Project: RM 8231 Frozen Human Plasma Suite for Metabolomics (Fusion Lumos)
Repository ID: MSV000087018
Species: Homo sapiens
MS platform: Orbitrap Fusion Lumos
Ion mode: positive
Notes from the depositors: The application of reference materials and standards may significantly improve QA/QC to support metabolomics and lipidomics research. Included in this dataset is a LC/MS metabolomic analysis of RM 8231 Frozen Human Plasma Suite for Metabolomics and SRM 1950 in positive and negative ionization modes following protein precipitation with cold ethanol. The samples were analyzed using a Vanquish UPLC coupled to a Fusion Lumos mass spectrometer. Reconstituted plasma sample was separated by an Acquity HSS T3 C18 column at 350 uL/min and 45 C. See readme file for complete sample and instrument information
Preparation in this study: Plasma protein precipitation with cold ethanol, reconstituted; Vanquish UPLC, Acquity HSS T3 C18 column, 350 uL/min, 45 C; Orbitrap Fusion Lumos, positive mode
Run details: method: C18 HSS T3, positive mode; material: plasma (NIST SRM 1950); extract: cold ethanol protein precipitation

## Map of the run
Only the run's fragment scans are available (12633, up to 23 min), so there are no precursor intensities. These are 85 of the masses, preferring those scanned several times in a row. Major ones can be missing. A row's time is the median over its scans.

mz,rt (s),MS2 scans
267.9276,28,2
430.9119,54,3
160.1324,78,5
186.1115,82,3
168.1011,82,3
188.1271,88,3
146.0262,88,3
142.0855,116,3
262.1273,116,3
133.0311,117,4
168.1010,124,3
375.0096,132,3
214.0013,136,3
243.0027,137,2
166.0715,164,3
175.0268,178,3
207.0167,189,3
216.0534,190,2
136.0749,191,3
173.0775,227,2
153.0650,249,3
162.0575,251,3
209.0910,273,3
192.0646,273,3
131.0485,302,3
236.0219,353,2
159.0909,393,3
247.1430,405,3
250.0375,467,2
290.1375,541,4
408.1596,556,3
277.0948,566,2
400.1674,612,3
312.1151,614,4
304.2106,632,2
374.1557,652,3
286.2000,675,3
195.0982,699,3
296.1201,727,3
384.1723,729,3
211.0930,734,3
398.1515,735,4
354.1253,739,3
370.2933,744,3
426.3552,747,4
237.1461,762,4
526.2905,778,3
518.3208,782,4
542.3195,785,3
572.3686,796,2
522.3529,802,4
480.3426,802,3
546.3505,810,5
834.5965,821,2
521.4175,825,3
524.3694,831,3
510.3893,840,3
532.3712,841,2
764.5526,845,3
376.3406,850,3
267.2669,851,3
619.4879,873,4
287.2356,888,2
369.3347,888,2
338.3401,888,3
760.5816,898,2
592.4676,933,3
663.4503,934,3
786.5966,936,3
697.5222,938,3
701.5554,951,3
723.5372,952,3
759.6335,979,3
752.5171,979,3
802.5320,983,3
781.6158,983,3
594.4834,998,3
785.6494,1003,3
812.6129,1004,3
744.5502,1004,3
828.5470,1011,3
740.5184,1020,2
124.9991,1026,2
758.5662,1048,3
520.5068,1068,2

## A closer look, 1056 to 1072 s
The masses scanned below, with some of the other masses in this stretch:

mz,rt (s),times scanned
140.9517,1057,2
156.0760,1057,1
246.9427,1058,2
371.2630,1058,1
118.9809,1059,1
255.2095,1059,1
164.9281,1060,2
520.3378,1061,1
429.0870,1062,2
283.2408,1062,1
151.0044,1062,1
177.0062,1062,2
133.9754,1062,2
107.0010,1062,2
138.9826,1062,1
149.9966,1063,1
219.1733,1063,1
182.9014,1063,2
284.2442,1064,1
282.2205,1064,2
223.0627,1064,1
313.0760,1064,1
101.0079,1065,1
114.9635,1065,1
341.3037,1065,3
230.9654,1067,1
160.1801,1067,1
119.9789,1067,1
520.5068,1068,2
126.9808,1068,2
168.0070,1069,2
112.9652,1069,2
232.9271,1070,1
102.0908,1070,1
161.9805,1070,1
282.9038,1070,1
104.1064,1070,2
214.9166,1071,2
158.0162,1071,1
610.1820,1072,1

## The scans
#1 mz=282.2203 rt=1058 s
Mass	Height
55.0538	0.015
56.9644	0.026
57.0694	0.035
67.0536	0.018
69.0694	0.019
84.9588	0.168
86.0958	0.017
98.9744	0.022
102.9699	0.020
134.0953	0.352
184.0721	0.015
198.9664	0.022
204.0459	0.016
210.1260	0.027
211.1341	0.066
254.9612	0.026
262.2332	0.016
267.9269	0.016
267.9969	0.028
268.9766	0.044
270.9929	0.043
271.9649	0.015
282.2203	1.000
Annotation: Ion formula C20H28N+; adduct and structure open.
Candidates for C20H27N [M+H]+, with the chance of each:
  N-phenyl-4-(2,4,4-trimethylpentan-2-yl)aniline, CC(C)(C)CC(C)(C)c1ccc(Nc2ccccc2)cc1, p=0.11
  DBDPA, CC(C)(C)c1ccc(Nc2ccc(C(C)(C)C)cc2)cc1, p=0.04
  none of these, p=0.85
Peak assignments:
  55.0538 = C4H7+
  57.0694 = C4H9+
  67.0536 = C5H7+
  69.0694 = C5H9+
  86.0958 = C5H12N+
  134.0953 = C9H12N+
  210.1260 = C15H16N+ loss of C5H12
  211.1341 = C15H17N+•
  282.2203 = C20H28N+ precursor

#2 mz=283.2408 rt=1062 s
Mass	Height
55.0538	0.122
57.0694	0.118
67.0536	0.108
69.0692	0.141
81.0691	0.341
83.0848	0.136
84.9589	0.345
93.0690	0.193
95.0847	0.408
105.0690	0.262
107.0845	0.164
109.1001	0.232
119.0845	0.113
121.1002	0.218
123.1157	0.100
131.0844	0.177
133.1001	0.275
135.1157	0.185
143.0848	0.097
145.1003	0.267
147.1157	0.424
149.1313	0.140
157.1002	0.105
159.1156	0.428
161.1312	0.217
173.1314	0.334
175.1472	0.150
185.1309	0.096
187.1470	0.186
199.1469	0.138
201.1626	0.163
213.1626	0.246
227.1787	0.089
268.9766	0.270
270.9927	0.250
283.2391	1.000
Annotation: Best ion formula, uncertain: C21H31+.
Peak assignments:
  55.0538 = C4H7+
  57.0694 = C4H9+
  67.0536 = C5H7+
  69.0692 = C5H9+
  81.0691 = C6H9+
  83.0848 = C6H11+
  93.0690 = C7H9+
  95.0847 = C7H11+
  105.0690 = C8H9+
  107.0845 = C8H11+
  109.1001 = C8H13+
  119.0845 = C9H11+
  121.1002 = C9H13+
  123.1157 = C9H15+
  131.0844 = C10H11+
  133.1001 = C10H13+
  135.1157 = C10H15+
  143.0848 = C11H11+
  145.1003 = C11H13+
  147.1157 = C11H15+
  149.1313 = C11H17+
  157.1002 = C12H13+
  159.1156 = C12H15+
  161.1312 = C12H17+
  173.1314 = C13H17+
  175.1472 = C13H19+
  185.1309 = C14H17+ loss of C7H14
  187.1470 = C14H19+ loss of C7H12
  199.1469 = C15H19+ loss of C6H12
  201.1626 = C15H21+ loss of C6H10
  213.1626 = C16H21+ loss of C5H10
  283.2391 = C21H31+ precursor

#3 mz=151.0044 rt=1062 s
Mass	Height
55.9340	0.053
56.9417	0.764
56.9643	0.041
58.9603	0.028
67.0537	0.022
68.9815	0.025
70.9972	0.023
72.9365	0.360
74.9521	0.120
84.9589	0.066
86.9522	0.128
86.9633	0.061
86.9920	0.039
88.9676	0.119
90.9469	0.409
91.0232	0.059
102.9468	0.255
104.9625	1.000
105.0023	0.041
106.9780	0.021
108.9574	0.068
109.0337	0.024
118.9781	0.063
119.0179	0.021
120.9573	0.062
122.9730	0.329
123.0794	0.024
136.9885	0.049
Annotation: Reads as inorganic or metal-containing ion.

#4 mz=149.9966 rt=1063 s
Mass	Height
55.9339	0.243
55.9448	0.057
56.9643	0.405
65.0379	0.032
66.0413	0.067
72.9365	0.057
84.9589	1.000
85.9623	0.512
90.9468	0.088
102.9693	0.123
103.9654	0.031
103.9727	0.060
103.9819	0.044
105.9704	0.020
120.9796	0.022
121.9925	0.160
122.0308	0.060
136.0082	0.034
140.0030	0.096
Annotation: Reads as inorganic or metal-containing ion.

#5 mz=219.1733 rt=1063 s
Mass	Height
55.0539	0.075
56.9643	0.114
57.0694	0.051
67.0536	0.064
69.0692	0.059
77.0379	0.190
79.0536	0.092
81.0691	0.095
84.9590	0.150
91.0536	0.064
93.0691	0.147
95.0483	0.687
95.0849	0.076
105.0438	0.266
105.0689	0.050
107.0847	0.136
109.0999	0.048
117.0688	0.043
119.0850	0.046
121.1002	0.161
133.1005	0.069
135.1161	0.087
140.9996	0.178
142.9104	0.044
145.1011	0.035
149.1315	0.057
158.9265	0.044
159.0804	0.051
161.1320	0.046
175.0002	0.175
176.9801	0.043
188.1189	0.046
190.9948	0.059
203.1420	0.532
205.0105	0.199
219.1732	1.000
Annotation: Ion formula C15H23O+; adduct and structure open.
Candidates for C15H24O2 [M+H-H2O]+, with the chance of each:
  3,5-Di-tert-butyl-4-hydroxybenzyl alcohol, CC(C)(C)c1cc(CO)cc(C(C)(C)C)c1O, p=0.28
  none of these, p=0.72
Peak assignments:
  55.0539 = C4H7+
  57.0694 = C4H9+
  67.0536 = C5H7+
  69.0692 = C5H9+
  77.0379 = C6H5+
  79.0536 = C6H7+
  81.0691 = C6H9+
  91.0536 = C7H7+
  93.0691 = C7H9+
  95.0483 = C6H7O+
  95.0849 = C7H11+
  105.0689 = C8H9+
  107.0847 = C8H11+
  109.0999 = C8H13+
  117.0688 = C9H9+
  119.0850 = C9H11+
  121.1002 = C9H13+ loss of C6H10O
  133.1005 = C10H13+ loss of C5H10O
  135.1161 = C10H15+ loss of C5H8O
  149.1315 = C11H17+ loss of C4H6O
  161.1320 = C12H17+ loss of C3H6O
  203.1420 = C14H19O+ loss of CH4
  219.1732 = C15H23O+ precursor

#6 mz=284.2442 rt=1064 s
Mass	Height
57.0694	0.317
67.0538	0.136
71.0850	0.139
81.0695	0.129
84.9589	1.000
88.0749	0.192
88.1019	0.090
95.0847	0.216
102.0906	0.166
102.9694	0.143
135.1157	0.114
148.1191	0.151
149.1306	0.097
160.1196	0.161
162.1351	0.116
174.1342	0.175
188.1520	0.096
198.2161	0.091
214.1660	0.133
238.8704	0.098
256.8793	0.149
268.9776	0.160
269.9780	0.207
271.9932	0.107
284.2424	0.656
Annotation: Best ion formula, uncertain: C21H31+. What was isolated is the M+1 isotope of that ion.

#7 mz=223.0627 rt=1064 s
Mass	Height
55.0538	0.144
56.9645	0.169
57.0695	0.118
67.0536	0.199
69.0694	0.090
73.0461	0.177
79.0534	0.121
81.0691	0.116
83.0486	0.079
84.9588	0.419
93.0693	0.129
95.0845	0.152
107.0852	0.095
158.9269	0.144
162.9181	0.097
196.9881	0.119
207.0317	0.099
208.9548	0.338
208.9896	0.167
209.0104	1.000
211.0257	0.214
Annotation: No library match. Formula: undetermined. Small ions: 107.0852 C8H11+, 95.0845 C7H11+, 93.0693 C7H9+, 83.0486 C5H7O+, 81.0691 C6H9+, 79.0534 C6H7+, 69.0694 C5H9+, 67.0536 C5H7+, 57.0695 C4H9+, 55.0538 C4H7+.

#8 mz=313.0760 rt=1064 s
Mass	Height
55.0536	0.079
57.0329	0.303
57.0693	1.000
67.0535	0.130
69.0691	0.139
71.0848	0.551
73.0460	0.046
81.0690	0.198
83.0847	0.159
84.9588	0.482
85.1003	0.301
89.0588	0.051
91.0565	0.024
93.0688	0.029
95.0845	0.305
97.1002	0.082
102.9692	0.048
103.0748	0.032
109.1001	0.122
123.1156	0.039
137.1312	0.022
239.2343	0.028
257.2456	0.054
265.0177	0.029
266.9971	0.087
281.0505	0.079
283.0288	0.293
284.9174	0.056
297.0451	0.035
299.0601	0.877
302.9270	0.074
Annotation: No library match. Formula: undetermined. Small ions: 109.1001 C8H13+, 97.1002 C7H13+, 95.0845 C7H11+, 89.0588 C4H9O2+, 85.1003 C6H13+, 83.0847 C6H11+, 81.0690 C6H9+, 71.0848 C5H11+, 69.0691 C5H9+, 67.0535 C5H7+, 57.0693 C4H9+, 57.0329 C3H5O+, 55.0536 C4H7+.

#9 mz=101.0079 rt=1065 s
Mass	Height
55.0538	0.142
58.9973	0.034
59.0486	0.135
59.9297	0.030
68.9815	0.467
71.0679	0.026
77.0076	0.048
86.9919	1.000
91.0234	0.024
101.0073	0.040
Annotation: Probably not a sample metabolite as such: magnesium adduct ion, MgC2H5O3+.

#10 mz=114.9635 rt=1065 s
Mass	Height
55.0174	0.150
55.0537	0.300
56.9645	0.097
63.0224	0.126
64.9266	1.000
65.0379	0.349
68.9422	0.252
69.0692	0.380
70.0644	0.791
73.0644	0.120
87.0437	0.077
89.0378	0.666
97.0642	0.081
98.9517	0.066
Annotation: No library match. Formula: undetermined.

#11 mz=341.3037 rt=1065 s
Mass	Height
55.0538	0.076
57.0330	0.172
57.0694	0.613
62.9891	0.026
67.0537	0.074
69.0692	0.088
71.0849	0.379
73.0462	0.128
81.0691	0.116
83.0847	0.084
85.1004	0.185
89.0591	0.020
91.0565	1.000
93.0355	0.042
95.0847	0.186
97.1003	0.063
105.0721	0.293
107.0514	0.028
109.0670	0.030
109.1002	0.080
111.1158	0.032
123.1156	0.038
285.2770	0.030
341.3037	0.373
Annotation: Ion formula C21H41O3+; adduct and structure open. Class: Glycerolipids.
Peak assignments:
  55.0538 = C4H7+
  57.0330 = C3H5O+
  57.0694 = C4H9+
  67.0537 = C5H7+
  69.0692 = C5H9+
  71.0849 = C5H11+
  81.0691 = C6H9+
  83.0847 = C6H11+
  85.1004 = C6H13+
  95.0847 = C7H11+
  97.1003 = C7H13+
  109.1002 = C8H13+
  341.3037 = C21H41O3+ precursor

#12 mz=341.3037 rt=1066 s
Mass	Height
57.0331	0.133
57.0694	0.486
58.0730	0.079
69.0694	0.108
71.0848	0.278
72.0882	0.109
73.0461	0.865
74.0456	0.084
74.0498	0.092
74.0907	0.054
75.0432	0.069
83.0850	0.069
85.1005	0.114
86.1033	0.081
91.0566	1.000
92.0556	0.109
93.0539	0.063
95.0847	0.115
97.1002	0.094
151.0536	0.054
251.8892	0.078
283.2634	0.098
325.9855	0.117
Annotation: Ion formula C21H41O3+; adduct and structure open. This scan alone may not settle the call. Some main peaks are unassigned, so the spectrum may be mixed.

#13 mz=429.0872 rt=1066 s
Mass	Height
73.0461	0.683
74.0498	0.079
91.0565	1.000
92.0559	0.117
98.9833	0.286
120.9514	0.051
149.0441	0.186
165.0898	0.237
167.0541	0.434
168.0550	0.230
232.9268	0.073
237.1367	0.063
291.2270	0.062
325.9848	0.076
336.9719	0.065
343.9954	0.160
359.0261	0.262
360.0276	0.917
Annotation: Reads as siloxane background ion. This scan alone may not settle the call.

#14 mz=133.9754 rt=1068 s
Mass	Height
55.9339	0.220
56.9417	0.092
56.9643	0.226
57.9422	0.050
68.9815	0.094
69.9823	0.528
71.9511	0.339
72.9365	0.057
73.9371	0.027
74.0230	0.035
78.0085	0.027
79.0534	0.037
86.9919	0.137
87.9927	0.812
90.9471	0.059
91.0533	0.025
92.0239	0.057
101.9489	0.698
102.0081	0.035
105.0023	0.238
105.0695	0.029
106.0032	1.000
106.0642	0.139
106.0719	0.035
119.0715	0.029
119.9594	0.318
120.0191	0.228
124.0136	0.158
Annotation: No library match. Formula: undetermined. Neutral losses: CH4O to 101.9489.

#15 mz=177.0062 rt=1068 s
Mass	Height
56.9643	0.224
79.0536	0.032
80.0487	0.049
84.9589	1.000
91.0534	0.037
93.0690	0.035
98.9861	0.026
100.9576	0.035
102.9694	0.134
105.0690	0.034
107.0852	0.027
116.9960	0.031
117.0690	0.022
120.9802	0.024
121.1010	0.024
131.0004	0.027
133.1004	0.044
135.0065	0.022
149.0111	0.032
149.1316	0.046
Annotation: Probably not a sample metabolite as such: calcium adduct ion, CaC4H9O5+.

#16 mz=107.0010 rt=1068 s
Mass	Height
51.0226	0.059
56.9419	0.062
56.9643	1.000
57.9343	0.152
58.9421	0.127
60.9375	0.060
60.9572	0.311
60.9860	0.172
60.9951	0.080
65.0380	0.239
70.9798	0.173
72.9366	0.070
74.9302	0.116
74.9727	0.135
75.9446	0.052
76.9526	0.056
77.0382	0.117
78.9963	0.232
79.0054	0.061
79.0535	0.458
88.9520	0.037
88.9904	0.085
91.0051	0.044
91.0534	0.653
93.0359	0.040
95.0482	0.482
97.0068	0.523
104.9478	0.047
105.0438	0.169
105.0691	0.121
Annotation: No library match. Formula: undetermined. Neutral losses: 2 H2O to 70.9798.

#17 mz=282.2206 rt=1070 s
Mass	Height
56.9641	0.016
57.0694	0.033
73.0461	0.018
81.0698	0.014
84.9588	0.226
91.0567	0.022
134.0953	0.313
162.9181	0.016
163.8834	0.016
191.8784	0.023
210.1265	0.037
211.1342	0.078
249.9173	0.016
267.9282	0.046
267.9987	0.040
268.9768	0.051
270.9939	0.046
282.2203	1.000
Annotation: Ion formula C20H28N+; adduct and structure open. Class: Benzene and substituted derivatives.
Candidates for C20H27N [M+H]+, with the chance of each:
  N-phenyl-4-(2,4,4-trimethylpentan-2-yl)aniline, CC(C)(C)CC(C)(C)c1ccc(Nc2ccccc2)cc1, p=0.11
  DBDPA, CC(C)(C)c1ccc(Nc2ccc(C(C)(C)C)cc2)cc1, p=0.04
  none of these, p=0.85
Peak assignments:
  57.0694 = C4H9+
  81.0698 = C6H9+
  134.0953 = C9H12N+
  210.1265 = C15H16N+ loss of C5H12
  211.1342 = C15H17N+•
  282.2203 = C20H28N+ precursor

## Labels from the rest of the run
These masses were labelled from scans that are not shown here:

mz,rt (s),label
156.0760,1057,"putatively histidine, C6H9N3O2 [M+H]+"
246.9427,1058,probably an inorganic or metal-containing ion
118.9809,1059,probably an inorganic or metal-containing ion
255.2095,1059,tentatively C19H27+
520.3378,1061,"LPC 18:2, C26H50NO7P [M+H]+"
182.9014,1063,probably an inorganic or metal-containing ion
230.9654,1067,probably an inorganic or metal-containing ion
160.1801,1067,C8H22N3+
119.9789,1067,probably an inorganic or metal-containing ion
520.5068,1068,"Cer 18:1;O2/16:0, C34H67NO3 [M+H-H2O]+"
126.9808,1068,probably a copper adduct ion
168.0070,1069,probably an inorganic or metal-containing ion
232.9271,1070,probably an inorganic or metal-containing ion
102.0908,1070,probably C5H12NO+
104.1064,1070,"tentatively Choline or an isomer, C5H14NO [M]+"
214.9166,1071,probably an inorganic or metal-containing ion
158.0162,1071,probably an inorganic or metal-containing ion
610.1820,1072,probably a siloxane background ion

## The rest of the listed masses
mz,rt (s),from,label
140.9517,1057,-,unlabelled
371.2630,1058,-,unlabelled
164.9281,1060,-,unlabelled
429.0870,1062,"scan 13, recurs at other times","probably a siloxane background ion (perhaps background, or a peak's tail)"
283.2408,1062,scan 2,tentatively C21H31+
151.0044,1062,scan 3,probably an inorganic or metal-containing ion
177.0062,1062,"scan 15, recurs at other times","probably a calcium adduct ion (perhaps background, or a peak's tail)"
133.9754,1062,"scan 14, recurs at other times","unlabelled (perhaps background, or a peak's tail)"
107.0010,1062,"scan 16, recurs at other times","unlabelled (perhaps background, or a peak's tail)"
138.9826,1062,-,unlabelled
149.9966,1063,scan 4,probably an inorganic or metal-containing ion
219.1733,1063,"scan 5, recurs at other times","C15H23O+ (perhaps background, or a peak's tail)"
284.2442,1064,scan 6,perhaps an isotope peak of C21H31+
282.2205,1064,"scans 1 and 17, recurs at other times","C20H28N+ (perhaps background, or a peak's tail)"
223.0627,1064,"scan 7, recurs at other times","unlabelled (perhaps background, or a peak's tail)"
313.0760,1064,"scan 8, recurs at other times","unlabelled (perhaps background, or a peak's tail)"
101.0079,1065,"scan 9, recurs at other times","probably a magnesium adduct ion (perhaps background, or a peak's tail)"
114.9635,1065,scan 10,unlabelled
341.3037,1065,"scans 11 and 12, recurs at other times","C21H41O3+ (perhaps background, or a peak's tail)"
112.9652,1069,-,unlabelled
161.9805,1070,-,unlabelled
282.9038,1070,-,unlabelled